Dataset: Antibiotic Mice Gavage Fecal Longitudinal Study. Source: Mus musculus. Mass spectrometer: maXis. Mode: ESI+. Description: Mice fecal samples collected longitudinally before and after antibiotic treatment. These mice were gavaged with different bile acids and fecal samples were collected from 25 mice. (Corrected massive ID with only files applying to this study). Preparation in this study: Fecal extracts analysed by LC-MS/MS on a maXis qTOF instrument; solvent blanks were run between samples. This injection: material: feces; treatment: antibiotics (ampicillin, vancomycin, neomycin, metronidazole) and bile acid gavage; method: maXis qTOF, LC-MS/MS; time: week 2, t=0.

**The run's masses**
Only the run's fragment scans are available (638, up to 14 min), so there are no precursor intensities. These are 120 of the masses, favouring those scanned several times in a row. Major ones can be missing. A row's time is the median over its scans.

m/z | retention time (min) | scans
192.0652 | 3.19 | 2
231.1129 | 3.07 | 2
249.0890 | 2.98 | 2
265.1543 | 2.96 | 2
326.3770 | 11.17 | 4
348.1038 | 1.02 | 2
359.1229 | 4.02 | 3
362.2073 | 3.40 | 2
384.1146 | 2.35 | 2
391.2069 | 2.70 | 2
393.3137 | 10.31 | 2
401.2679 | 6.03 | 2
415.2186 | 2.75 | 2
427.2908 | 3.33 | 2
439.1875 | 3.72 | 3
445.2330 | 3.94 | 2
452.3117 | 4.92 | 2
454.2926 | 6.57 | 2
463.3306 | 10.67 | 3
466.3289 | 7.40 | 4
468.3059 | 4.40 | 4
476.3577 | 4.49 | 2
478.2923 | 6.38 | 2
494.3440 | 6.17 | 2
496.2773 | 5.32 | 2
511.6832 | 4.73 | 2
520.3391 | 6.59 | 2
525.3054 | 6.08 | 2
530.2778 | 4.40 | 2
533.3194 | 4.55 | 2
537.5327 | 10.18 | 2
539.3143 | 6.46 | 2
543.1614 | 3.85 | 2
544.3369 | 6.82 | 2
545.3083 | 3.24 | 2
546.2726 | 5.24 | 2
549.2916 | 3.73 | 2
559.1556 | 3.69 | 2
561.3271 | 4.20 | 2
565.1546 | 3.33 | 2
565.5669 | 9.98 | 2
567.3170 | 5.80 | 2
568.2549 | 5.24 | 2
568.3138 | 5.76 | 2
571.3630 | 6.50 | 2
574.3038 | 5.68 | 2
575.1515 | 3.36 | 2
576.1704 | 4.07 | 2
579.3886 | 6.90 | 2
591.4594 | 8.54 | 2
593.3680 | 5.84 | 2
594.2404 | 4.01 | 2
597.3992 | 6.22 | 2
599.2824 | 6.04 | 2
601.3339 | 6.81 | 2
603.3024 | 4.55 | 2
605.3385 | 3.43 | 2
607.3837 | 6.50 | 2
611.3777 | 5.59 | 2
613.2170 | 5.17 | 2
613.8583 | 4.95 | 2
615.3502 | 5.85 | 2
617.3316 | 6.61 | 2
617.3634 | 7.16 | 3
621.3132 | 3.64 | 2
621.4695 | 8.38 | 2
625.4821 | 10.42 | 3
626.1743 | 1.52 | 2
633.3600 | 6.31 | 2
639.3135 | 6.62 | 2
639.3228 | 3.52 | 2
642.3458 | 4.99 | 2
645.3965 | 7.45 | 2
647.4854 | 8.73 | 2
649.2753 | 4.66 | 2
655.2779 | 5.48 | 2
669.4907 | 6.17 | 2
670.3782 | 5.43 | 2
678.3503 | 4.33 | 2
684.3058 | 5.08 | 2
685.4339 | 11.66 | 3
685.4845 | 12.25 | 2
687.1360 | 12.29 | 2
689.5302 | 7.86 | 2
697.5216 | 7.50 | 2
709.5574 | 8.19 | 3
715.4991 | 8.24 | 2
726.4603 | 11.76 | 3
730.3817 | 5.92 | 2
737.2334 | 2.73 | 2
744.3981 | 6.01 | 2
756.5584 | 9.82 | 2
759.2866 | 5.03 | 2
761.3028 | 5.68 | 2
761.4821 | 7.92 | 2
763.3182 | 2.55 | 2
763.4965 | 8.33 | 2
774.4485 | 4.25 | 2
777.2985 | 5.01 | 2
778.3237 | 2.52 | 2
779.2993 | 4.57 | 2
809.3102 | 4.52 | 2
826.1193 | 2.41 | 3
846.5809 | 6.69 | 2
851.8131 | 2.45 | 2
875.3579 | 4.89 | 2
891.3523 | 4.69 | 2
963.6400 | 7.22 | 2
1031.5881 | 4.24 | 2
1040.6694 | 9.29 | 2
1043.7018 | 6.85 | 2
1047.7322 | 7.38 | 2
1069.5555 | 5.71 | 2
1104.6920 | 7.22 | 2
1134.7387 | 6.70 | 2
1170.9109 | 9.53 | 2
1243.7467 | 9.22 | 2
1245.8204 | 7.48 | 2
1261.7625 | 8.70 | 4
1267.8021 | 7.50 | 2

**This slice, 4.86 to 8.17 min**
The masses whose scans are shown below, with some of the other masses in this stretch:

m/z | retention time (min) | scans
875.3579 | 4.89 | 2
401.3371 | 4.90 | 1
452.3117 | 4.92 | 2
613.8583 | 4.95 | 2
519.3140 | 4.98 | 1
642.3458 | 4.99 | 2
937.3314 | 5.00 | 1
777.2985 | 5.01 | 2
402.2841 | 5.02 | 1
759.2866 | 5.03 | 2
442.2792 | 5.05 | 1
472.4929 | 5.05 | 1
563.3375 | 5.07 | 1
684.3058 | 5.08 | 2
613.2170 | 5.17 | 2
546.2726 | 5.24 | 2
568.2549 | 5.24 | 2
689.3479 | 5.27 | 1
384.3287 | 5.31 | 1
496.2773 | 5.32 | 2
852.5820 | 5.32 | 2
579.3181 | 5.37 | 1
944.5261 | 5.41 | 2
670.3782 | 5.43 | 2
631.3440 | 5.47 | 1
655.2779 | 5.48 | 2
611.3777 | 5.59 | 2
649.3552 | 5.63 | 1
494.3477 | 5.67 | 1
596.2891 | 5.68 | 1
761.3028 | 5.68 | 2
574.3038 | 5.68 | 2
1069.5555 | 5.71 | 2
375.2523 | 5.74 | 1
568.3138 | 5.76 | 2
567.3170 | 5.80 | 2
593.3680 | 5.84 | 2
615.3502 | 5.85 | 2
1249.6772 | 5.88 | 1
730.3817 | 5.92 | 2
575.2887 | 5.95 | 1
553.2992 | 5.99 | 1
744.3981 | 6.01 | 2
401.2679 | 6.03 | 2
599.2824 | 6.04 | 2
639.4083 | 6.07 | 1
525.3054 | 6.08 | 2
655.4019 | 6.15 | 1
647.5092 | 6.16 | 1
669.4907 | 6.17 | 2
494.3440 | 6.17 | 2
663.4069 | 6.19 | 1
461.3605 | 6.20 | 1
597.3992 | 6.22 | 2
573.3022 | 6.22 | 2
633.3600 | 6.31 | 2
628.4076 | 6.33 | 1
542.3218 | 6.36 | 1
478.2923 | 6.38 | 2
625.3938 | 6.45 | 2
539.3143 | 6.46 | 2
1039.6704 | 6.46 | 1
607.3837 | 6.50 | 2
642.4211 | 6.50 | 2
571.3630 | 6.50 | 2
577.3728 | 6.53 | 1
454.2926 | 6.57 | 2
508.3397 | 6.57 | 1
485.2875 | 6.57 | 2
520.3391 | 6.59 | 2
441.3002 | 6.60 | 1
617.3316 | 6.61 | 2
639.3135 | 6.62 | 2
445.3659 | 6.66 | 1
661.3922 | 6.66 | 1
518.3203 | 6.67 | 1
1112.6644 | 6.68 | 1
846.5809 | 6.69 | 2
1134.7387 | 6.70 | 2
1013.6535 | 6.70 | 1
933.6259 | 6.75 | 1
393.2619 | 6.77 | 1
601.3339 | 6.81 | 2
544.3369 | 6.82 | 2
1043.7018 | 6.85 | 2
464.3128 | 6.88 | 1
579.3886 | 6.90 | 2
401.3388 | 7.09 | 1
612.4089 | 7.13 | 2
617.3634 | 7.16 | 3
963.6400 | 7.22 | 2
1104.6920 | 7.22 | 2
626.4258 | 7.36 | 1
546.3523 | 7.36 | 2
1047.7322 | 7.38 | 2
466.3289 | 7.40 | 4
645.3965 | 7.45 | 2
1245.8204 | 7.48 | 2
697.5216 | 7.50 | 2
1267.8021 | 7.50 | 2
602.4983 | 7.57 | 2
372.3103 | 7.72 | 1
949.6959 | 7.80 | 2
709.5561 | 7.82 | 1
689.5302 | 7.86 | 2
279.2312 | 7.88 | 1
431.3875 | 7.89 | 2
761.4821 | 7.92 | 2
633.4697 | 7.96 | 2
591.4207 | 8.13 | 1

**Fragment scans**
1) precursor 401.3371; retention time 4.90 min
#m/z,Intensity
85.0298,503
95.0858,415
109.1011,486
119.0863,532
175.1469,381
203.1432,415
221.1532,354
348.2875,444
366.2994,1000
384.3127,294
Tentative composition C22H45N2O4+. The call may need more than this one scan.
Assigned peaks: 95.0858 C7H11+; 109.1011 C8H13+; 119.0863 C9H11+; 203.1432 C14H19O+; 348.2875 C22H38NO2+; 366.2994 C22H40NO3+; 384.3127 C22H42NO4+
Ranked candidates for C22H44N2O4 [M+H]+: CCCCCCCCCCCCCCCC(=O)NCCN(CCO)CC(=O)O: 0.24; not listed: 0.76

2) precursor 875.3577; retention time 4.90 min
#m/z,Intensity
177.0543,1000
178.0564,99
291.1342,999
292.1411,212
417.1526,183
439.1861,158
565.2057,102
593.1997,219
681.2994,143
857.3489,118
Tentative composition C46H55N2O15+.
Assigned peaks: 177.0543 C10H9O3+; 291.1342 C15H19N2O4+; 292.1411 C15H20N2O4+•; 417.1526 C22H25O8+; 439.1861 C24H27N2O6+; 857.3489 C46H53N2O14+

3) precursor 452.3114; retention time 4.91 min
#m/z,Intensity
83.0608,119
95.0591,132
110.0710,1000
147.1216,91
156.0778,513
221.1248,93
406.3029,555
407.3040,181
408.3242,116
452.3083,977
Low-mass fragments fit 110.0710 C5H8N3+, 83.0608 C4H7N2+. Often a marker: 110.0710 (histidine immonium); isomers are possible. No formula scored well. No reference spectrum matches.

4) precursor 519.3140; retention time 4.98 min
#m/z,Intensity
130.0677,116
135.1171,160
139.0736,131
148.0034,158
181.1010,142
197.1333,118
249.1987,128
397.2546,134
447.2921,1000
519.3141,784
Tentative composition C26H47O10+. The call may need more than this one scan.

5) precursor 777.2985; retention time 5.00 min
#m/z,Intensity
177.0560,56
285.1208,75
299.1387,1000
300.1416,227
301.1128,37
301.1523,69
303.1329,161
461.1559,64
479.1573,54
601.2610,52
Ion C39H45N4O13+, likely [M+H]+ of C39H44N4O13; structure open. Likely class: Tetrapyrroles and derivatives. A better scan would help confirm this.
Assigned peaks: 299.1387 C17H19N2O3+; 303.1329 C16H19N2O4+; 461.1559 C22H25N2O9+

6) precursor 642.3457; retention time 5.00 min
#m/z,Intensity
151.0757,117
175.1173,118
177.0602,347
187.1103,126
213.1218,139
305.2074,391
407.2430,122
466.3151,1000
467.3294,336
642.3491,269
Tentative composition C32H52NO12+. A better scan would help confirm this.

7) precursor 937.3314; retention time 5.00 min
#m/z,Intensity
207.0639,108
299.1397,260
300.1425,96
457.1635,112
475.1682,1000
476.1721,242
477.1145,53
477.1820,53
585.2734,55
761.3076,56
[M+H]+ of C45H52N4O18; a weak lead is Bilirubin diglucuronide, C=CC1=C(C)C(=Cc2[nH]c(Cc3[nH]c(C=C4NC(=O)C(C)=C4C=C)c(C)c3CCC(=O)OC3OC(C(=O)O)C(O)C(O)C3O)c(CCC(=O)OC3OC(C(=O)O)C(O)C(O)C3O)c2C)NC1=O or something close to it. Likely class: Tetrapyrroles and derivatives.
Assigned peaks: 299.1397 C17H19N2O3+
Ranked candidates for C45H52N4O18 [M+H]+: Bilirubin diglucuronide, C=CC1=C(C)C(=Cc2[nH]c(Cc3[nH]c(C=C4NC(=O)C(C)=C4C=C)c(C)c3CCC(=O)OC3OC(C(=O)O)C(O)C(O)C3O)c(CCC(=O)OC3OC(C(=O)O)C(O)C(O)C3O)c2C)NC1=O: 0.29; C=CC1=C(C)C(OC(=O)C2OC(O)C(O)C(O)C2O)=NC1=Cc1[nH]c(Cc2[nH]c(C=C3N=C(OC(=O)C4OC(O)C(O)C(O)C4O)C(C=C)=C3C)c(C)c2CCC(=O)O)c(CCC(=O)O)c1C: 0.04; not listed: 0.67

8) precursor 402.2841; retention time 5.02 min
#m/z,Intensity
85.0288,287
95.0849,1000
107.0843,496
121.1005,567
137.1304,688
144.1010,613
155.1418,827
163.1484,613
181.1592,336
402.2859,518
Ion C21H40NO6+, likely [M+H]+ of C21H39NO6; structure open.
Assigned peaks: 85.0288 C4H5O2+; 95.0849 C7H11+; 121.1005 C9H13+; 144.1010 C7H14NO2+; 163.1484 C12H19+; 181.1592 C12H21O+; 402.2859 C21H40NO6+ precursor

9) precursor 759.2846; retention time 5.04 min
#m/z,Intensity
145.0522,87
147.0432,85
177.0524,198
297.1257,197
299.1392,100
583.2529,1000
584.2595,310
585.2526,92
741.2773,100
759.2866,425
Ion C39H43N4O12+, likely [M+H]+ of C39H42N4O12; structure open. Likely class: Tetrapyrroles and derivatives. A better scan would help confirm this.
Assigned peaks: 147.0432 C9H7O2+; 177.0524 C8H7N3O2+•; 299.1392 C17H19N2O3+; 584.2595 C30H38N3O9+; 741.2773 C39H41N4O11+; 759.2866 C39H43N4O12+ precursor

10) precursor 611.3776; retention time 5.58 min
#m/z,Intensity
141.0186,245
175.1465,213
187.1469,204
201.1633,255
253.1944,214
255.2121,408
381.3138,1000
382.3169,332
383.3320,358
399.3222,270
Ion formula C33H55O10+; adduct and structure open. Likely class: Steroids and steroid derivatives.
Assigned peaks: 141.0186 C6H5O4+; 187.1469 C14H19+; 201.1633 C15H21+; 253.1944 C19H25+; 381.3138 C27H41O+; 383.3320 C27H43O+

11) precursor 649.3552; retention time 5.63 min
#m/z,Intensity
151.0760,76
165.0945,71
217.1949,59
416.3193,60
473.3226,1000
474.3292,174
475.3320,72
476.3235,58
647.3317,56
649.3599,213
Ion formula C33H54NaO11+; adduct and structure open.
Assigned peaks: 151.0760 C9H11O2+; 217.1949 C16H25+; 473.3226 C27H46NaO5+; 474.3292 C27H47NaO5+•; 649.3599 C33H54NaO11+ precursor

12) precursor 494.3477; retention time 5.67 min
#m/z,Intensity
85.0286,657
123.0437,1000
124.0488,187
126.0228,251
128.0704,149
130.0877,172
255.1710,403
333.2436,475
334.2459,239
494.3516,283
Level 3: CAR 21:4;O2 | C28H47NO6 | [M+H]+.
Assigned peaks: 85.0286 C4H5O2+; 123.0437 C7H7O2+; 128.0704 C6H10NO2+; 333.2436 C21H33O3+; 494.3516 C28H48NO6+ precursor

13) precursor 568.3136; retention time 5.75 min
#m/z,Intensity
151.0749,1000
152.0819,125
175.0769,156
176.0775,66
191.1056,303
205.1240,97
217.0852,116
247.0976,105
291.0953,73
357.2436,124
Ion C29H46NO10+, likely [M+NH4]+ of C29H42O10; structure open.
Assigned peaks: 151.0749 C9H11O2+; 191.1056 C12H15O2+; 217.0852 C13H13O3+; 247.0976 C14H15O4+; 357.2436 C23H33O3+

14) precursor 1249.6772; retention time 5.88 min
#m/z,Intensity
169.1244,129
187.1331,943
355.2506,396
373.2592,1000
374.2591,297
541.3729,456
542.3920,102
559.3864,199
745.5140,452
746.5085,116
Ion C58H105O28+, likely [M+H]+ of C58H104O28; structure open.
Assigned peaks: 187.1331 C10H19O3+; 373.2592 C20H37O6+; 374.2591 C27H34O+•
Ranked candidates for C58H104O28 [M+H]+: CCCCCC(CC(O)CC(=O)OC(CCCCC)CC(CC(=O)OC(CCCCC)CC(CC(=O)O)OC1OC(CO)C(O)C(O)C1O)OC1OC(CO)C(O)C(O)C1O)OC(=O)CC(O)CC(CCCCC)OC1OC(CO)C(O)C(O)C1O: 0.39; CCCCCC(O)CC(O)CC(=O)OC(CCCCC)CC(CC(=O)OC(CCCCC)CC(CC(=O)OC(CCCCC)CC(CC(=O)O)OC1OC(CO)C(O)C(O)C1O)OC1OC(CO)C(O)C(O)C1O)OC1OC(CO)C(O)C(O)C1O: 0.08; not listed: 0.53

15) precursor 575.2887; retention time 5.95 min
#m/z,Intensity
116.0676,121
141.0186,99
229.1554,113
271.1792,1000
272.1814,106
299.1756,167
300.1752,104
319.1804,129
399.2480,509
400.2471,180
Low-mass fragments fit 141.0186 C6H5O4+. No formula scored well. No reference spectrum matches.

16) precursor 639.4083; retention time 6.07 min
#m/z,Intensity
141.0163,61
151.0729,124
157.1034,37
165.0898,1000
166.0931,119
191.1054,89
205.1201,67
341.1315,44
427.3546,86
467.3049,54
Ion formula C35H59O10+; adduct and structure open. A better scan would help confirm this.

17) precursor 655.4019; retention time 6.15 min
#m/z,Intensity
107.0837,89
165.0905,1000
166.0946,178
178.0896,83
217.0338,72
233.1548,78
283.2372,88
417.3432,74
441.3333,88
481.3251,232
Tentative composition C35H59O11+. A better scan would help confirm this.
Assigned peaks: 165.0905 C10H13O2+; 217.0338 C8H9O7+; 233.1548 C15H21O2+

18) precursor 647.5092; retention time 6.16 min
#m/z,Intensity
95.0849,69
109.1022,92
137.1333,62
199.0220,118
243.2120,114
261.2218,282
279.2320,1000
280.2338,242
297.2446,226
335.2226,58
Tentative composition C36H71O9+.
Assigned peaks: 95.0849 C7H11+; 137.1333 C10H17+; 243.2120 C18H27+; 261.2218 C18H29O+; 279.2320 C18H31O2+; 335.2226 C20H31O4+

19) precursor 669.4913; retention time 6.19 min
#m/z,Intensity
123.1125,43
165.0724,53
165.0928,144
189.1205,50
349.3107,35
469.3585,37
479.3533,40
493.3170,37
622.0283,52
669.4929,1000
Tentative composition C36H70NaO9+. Another ion of the same compound would help confirm this.

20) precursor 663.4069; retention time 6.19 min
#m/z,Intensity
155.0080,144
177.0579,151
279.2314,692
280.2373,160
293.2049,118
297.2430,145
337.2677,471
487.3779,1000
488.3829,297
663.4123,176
Tentative composition C35H60NaO10+.
Assigned peaks: 279.2314 C18H31O2+; 297.2430 C18H33O3+; 663.4123 C35H60NaO10+ precursor

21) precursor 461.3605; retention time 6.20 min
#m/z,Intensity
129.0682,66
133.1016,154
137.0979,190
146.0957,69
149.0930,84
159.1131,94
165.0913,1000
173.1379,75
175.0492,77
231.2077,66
[M+H]+ of C29H48O4; a weak lead is 13'-carboxy-alpha-tocopherol, Cc1c(C)c2c(c(C)c1O)CCC(C)(CCCC(C)CCCC(C)CCCC(C)C(=O)O)O2 or something close to it. Likely class: Prenol lipids.
Assigned peaks: 133.1016 C10H13+; 165.0913 C10H13O2+

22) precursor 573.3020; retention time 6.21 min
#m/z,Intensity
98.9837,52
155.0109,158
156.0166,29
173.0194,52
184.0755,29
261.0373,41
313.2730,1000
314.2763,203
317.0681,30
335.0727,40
A weak lead: LPI 16:0, C25H49O12P, [M+H]+. A better scan would help confirm this.
Assigned peaks: 98.9837 H4O4P+; 155.0109 C3H8O5P+; 261.0373 C6H14O9P+; 313.2730 C19H37O3+

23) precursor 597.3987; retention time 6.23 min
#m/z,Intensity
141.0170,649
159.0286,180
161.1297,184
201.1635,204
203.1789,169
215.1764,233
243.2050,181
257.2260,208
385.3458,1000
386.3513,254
Ion formula C33H57O9+; adduct and structure open. A better scan would help confirm this.
Assigned peaks: 159.0286 C6H7O5+; 201.1635 C15H21+; 203.1789 C15H23+; 257.2260 C19H29+; 385.3458 C27H45O+

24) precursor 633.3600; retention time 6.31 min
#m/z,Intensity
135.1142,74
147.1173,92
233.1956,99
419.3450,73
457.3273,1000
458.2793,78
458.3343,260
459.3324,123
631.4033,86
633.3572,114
Ion C33H54NaO10+, likely [M+Na]+ of C33H54O10; structure open.
Assigned peaks: 147.1173 C11H15+; 457.3273 C27H46NaO4+; 458.3343 C27H47NaO4+•; 633.3572 C33H54NaO10+ precursor

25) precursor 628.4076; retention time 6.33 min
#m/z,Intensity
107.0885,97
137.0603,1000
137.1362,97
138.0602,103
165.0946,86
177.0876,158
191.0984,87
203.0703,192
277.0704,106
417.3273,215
Comes out with scan 24, and together they fit one molecule, C33H54O10, as [M+Na]+ there and [M+NH4]+ here. That would make the ion C33H58NO10+.
Assigned peaks: 137.0603 C8H9O2+; 203.0703 C12H11O3+; 277.0704 C14H13O6+

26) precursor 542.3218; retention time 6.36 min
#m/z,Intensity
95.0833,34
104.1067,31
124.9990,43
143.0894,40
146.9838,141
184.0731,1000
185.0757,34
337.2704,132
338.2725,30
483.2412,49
Tentative composition C26H50NNaO7P+. Likely class: Glycerophospholipids.
Assigned peaks: 146.9838 C4H4O4P+; 337.2704 C19H38NaO3+

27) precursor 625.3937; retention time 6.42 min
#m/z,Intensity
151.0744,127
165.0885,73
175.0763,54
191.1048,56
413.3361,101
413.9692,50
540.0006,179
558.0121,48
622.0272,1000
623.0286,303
Tentative composition C34H57O10+. A better scan would help confirm this. Much of the strong signal is not assigned to this ion.

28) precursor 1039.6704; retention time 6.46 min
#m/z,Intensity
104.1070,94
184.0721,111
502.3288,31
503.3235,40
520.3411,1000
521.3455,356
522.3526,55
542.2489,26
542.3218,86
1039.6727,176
Tentative composition C52H101N2O14P2+. Much of the strong signal is not assigned to this ion.

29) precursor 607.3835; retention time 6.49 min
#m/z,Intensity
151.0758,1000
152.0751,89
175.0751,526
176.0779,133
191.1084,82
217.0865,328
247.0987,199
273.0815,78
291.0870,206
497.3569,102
Tentative composition C34H55O9+. A better scan would help confirm this.
Assigned peaks: 151.0758 C9H11O2+; 175.0751 C11H11O2+; 217.0865 C13H13O3+; 291.0870 C15H15O6+

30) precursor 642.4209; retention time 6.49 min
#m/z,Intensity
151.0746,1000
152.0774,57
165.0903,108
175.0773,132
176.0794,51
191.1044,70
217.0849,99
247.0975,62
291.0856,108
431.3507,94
Ion C34H60NO10+, likely [M+NH4]+ of C34H56O10; structure open. Likely class: Prenol lipids.
Assigned peaks: 151.0746 C9H11O2+; 165.0903 C10H13O2+; 217.0849 C13H13O3+; 247.0975 C14H15O4+; 291.0856 C15H15O6+; 431.3507 C28H47O3+

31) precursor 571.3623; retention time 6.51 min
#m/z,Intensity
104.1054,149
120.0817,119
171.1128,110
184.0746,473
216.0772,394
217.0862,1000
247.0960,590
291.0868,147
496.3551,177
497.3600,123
No formula scored well. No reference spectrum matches.

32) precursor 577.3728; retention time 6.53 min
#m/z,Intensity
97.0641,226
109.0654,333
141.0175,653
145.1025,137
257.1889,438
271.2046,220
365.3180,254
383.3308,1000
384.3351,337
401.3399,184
Ion C33H53O8+, likely [M+H]+ of C33H52O8; structure open. Likely class: Steroids and steroid derivatives.
Assigned peaks: 97.0641 C6H9O+; 109.0654 C7H9O+; 141.0175 C6H5O4+; 257.1889 C18H25O+; 271.2046 C19H27O+; 365.3180 C27H41+; 383.3308 C27H43O+; 401.3399 C27H45O2+

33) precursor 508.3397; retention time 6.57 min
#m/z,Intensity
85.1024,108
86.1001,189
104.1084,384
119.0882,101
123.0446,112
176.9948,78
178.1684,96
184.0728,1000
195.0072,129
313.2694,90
Likely the lipid LPC 17:1 (C25H50NO7P, [M+H]+).
Assigned peaks: 123.0446 C7H7O2+; 176.9948 C5H6O5P+; 184.0728 C5H15NO4P+

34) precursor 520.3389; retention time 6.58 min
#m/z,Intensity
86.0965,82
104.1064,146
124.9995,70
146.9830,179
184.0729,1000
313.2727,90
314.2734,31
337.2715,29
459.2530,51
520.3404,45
A weak lead: LPC 18:2, C26H50NO7P, [M+H]+.
Assigned peaks: 86.0965 C5H12N+; 104.1064 C5H14NO+; 124.9995 C2H6O4P+; 184.0729 C5H15NO4P+; 313.2727 C19H37O3+; 520.3404 C26H51NO7P+ precursor

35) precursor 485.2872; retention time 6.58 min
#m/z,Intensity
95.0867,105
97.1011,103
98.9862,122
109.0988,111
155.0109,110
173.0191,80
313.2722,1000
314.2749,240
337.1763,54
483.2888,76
A weak lead: LPG 16:0, C22H45O9P, [M+H]+. A better scan would help confirm this.
Assigned peaks: 97.1011 C7H13+; 155.0109 C3H8O5P+; 313.2722 C19H37O3+; 337.1763 C15H30O6P+

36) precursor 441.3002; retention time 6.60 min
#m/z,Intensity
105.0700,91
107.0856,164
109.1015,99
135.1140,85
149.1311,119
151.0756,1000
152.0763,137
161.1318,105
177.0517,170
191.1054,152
Tentative composition C28H41O4+.
Assigned peaks: 105.0700 C8H9+; 107.0856 C8H11+; 109.1015 C8H13+; 151.0756 C9H11O2+; 161.1318 C12H17+; 191.1054 C12H15O2+
Ranked candidates for C28H40O4 [M+H]+: 13'-carboxy-gamma-tocotrienol, CC(=CCCC(C)=CCCC1(C)CCc2cc(O)c(C)c(C)c2O1)CCC=C(C)C(=O)O: 0.19; CC(=CCCC(C)=CCCC1(C)CCc2c(C)c(O)cc(C)c2O1)CCC=C(C)C(=O)O: 0.17; not listed: 0.64

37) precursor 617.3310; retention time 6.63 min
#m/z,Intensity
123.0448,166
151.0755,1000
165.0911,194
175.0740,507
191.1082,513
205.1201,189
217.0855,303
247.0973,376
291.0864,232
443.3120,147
Tentative composition C34H49O10+.
Assigned peaks: 123.0448 C7H7O2+; 151.0755 C9H11O2+; 165.0911 C10H13O2+; 217.0855 C13H13O3+; 247.0973 C14H15O4+; 291.0864 C15H15O6+

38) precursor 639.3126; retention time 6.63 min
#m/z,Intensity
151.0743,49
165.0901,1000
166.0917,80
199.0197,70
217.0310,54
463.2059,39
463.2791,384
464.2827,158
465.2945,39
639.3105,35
Tentative composition C34H48NaO10+.
Assigned peaks: 151.0743 C9H11O2+; 165.0901 C10H13O2+; 217.0310 C6H10NaO7+; 463.2791 C28H40NaO4+; 639.3105 C34H48NaO10+ precursor

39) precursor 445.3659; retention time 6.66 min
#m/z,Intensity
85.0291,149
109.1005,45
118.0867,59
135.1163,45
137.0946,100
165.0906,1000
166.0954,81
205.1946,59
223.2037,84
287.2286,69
Ion C29H49O3+, likely [M+H]+ of C29H48O3; structure open. Likely class: Prenol lipids.
Assigned peaks: 85.0291 C4H5O2+; 109.1005 C8H13+; 135.1163 C10H15+; 165.0906 C10H13O2+; 205.1946 C15H25+

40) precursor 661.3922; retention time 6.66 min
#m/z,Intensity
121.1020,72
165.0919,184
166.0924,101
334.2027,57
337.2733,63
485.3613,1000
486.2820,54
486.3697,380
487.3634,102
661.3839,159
Ion C35H58NaO10+, likely [M+Na]+ of C35H58O10; structure open.
Assigned peaks: 121.1020 C9H13+; 165.0919 C10H13O2+; 337.2733 C21H37O3+; 487.3634 C27H51O7+; 661.3839 C35H58NaO10+ precursor

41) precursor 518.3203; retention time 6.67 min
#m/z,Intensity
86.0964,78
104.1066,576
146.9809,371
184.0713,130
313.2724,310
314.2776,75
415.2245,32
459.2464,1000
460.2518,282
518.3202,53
Tentative: LPC 16:0 (C24H50NO7P, [M+Na]+). (lysophosphatidylcholine).
Assigned peaks: 86.0964 C5H12N+; 104.1066 C5H14NO+; 146.9809 C2H5NaO4P+; 313.2724 C19H37O3+; 459.2464 C21H41NaO7P+; 518.3202 C24H50NNaO7P+ precursor

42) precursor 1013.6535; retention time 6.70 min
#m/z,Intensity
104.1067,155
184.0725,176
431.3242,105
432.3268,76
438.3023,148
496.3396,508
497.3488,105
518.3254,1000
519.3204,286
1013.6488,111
Elutes with scan 41, and together they fit one molecule, C24H50NO7P, as [M+Na]+ there and [2M+Na]+ here. So this ion is probably C48H100N2NaO14P2+.
Assigned peaks: 104.1067 C5H14NO+; 432.3268 C30H42NO+; 1013.6488 C48H100N2NaO14P2+ precursor

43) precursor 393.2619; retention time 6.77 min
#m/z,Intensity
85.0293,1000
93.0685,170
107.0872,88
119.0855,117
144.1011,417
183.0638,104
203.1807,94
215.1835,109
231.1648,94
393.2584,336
Low-mass fragments fit 119.0855 C9H11+, 85.0293 C4H5O2+. No formula scored well. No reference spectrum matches.

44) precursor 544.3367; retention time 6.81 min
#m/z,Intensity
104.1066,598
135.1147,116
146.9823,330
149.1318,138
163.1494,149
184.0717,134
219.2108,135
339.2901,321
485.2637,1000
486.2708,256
Ion formula C26H52NNaO7P+; adduct and structure open. Likely class: Glycerophospholipids.
Assigned peaks: 104.1066 C5H14NO+; 146.9823 C2H5NaO4P+; 149.1318 C11H17+; 219.2108 C16H27+; 339.2901 C21H39O3+; 485.2637 C23H43NaO7P+

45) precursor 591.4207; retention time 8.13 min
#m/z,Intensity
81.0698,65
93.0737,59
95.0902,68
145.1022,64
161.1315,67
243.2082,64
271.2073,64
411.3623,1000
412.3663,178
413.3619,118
Ion C35H59O7+, likely [M+H]+ of C35H58O7; structure open.
Assigned peaks: 81.0698 C6H9+; 161.1315 C12H17+; 411.3623 C29H47O+; 413.3619 C25H49O4+
Ranked candidates for C35H58O7 [M+H]+: CCC(CCC(C)C1CCC2C3C(=O)C=C4CC(OC5OC(CO)C(O)C(O)C5O)CCC4(C)C3CCC12C)C(C)C: 0.13; not listed: 0.87

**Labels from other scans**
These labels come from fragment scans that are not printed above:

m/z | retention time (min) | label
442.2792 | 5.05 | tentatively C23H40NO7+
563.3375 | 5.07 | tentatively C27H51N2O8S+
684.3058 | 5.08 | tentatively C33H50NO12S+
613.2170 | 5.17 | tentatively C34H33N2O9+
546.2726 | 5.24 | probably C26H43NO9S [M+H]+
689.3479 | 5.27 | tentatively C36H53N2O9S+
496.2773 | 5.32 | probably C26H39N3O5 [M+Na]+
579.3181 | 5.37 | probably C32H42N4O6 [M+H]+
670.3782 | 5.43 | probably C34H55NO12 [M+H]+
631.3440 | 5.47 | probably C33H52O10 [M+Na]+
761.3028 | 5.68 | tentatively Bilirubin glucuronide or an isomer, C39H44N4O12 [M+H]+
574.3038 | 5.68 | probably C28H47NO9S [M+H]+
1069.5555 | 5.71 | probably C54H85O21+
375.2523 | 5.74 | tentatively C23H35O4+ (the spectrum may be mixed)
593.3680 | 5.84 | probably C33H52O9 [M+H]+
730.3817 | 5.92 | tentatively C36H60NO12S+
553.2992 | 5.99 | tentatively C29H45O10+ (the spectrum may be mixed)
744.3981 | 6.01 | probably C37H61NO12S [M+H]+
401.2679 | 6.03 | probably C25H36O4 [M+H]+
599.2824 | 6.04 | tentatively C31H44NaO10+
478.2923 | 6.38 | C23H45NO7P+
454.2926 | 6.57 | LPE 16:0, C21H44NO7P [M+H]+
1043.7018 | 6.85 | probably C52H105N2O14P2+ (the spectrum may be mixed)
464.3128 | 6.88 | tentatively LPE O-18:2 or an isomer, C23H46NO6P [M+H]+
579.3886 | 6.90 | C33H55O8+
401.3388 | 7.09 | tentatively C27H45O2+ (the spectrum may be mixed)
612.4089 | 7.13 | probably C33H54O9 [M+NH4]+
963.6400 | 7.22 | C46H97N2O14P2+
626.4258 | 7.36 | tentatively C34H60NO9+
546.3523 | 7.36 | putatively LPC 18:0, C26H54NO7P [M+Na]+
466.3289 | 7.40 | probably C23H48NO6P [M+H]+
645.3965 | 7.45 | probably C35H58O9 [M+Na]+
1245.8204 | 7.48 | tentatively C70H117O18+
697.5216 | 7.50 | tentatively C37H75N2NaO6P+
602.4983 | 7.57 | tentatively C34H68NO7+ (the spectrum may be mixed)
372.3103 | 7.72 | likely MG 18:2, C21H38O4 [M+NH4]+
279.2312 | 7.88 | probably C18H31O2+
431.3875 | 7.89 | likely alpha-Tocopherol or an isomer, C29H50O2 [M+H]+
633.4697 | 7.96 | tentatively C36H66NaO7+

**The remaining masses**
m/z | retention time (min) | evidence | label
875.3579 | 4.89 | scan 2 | tentatively C46H55N2O15+
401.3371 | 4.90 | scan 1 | tentatively C22H45N2O4+
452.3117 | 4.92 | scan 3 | unassigned
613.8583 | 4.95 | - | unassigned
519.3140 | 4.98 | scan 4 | tentatively C26H47O10+
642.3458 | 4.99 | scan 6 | tentatively C32H52NO12+
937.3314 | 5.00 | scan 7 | tentatively Bilirubin diglucuronide or an isomer, C45H52N4O18 [M+H]+
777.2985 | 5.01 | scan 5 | probably C39H44N4O13 [M+H]+
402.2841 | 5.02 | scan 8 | probably C21H39NO6 [M+H]+
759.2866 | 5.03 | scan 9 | probably C39H42N4O12 [M+H]+
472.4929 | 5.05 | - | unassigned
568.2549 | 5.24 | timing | probably [M+Na]+ of the molecule that gives 546.2726 (C26H43NO9S)
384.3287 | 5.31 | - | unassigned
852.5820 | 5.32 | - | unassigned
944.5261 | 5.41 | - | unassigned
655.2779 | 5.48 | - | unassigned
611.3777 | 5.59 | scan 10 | C33H55O10+
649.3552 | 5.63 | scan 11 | C33H54NaO11+
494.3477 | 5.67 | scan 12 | CAR 21:4;O2, C28H47NO6 [M+H]+
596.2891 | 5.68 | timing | probably [M+Na]+ of the molecule that gives 574.3038 (C28H47NO9S)
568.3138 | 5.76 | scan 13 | probably C29H42O10 [M+NH4]+
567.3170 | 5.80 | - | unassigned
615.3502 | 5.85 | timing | probably [M+Na]+ of the molecule that gives 593.3680 (C33H52O9)
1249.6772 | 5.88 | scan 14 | probably C58H104O28 [M+H]+
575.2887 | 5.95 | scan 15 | unassigned
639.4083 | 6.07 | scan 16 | probably C35H59O10+
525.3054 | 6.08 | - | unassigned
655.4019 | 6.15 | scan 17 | tentatively C35H59O11+
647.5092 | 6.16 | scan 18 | tentatively C36H71O9+
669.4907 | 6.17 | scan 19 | tentatively C36H70NaO9+
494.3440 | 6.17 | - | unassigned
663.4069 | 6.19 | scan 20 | tentatively C35H60NaO10+
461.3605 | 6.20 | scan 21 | tentatively 13'-carboxy-alpha-tocopherol or an isomer, C29H48O4 [M+H]+
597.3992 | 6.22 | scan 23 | probably C33H57O9+
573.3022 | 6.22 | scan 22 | tentatively LPI 16:0, C25H49O12P [M+H]+
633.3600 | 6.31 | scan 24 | probably C33H54O10 [M+Na]+
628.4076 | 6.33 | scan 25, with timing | probably [M+NH4]+ of the molecule that gives 633.3600 (C33H54O10)
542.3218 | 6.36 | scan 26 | tentatively C26H50NNaO7P+
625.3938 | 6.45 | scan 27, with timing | probably [M+H]+ of the molecule that gives 642.4211 (C34H56O10)
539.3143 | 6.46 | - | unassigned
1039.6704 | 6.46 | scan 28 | tentatively C52H101N2O14P2+ (the spectrum may be mixed)
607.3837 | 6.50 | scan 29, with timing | probably [M+H-H2O]+ of the molecule that gives 642.4211 (C34H56O10)
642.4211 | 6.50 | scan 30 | probably C34H56O10 [M+NH4]+
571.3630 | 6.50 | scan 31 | unassigned
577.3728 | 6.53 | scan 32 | probably C33H52O8 [M+H]+
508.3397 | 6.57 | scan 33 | likely LPC 17:1, C25H50NO7P [M+H]+
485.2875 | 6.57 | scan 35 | tentatively LPG 16:0, C22H45O9P [M+H]+
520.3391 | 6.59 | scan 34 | tentatively LPC 18:2, C26H50NO7P [M+H]+
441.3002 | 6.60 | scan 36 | tentatively C28H41O4+
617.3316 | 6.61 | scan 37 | tentatively C34H49O10+
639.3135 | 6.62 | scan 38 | tentatively C34H48NaO10+
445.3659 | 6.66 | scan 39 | probably C29H48O3 [M+H]+
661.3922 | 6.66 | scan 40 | probably C35H58O10 [M+Na]+
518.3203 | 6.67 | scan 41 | tentatively LPC 16:0 or an isomer, C24H50NO7P [M+Na]+
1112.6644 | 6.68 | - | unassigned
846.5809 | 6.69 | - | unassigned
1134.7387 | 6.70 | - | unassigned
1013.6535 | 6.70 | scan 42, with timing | probably [2M+Na]+ of the molecule that gives 518.3203 (tentatively LPC 16:0 or an isomer)
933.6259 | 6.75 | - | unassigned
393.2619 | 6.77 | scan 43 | unassigned
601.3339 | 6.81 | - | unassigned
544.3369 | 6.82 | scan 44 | C26H52NNaO7P+
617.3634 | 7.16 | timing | probably [M+Na]+ of the molecule that gives 612.4089 (C33H54O9)
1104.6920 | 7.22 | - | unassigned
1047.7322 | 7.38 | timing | probably [2M+H]+ of the molecule that gives 546.3523 (putatively LPC 18:0)
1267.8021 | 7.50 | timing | probably [2M+Na]+ of the molecule that gives 645.3965 (C35H58O9)
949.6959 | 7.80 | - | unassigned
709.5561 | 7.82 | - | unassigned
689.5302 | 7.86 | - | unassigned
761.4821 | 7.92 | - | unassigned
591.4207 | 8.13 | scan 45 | probably C35H58O7 [M+H]+

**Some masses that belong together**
- At 5.24 min, 2 masses probably come from one molecule, C26H43NO9S: 546.2726 [M+H]+ and 568.2549 [M+Na]+.
- At 5.68 min, 2 masses probably come from one molecule, C28H47NO9S: 574.3038 [M+H]+ and 596.2891 [M+Na]+.
- At 5.84 min, 2 masses probably come from one molecule, C33H52O9: 593.3680 [M+H]+ and 615.3502 [M+Na]+.
- At 6.31 min, 2 masses probably come from one molecule, C33H54O10: 633.3600 [M+Na]+ and 628.4076 [M+NH4]+.
- At 6.50 min, 3 masses probably come from one molecule, C34H56O10: 642.4211 [M+NH4]+, 625.3938 [M+H]+ and 607.3837 [M+H-H2O]+.
- At 6.67 min, 2 masses probably come from one molecule, tentatively LPC 16:0 or an isomer (C24H50NO7P): 518.3203 [M+Na]+ and 1013.6535 [2M+Na]+.
- At 7.13 min, 2 masses probably come from one molecule, C33H54O9: 612.4089 [M+NH4]+ and 617.3634 [M+Na]+.
- At 7.36 min, 2 masses probably come from one molecule, putatively LPC 18:0 (C26H54NO7P): 546.3523 [M+Na]+ and 1047.7322 [2M+H]+.
- At 7.45 min, 2 masses probably come from one molecule, C35H58O9: 645.3965 [M+Na]+ and 1267.8021 [2M+Na]+.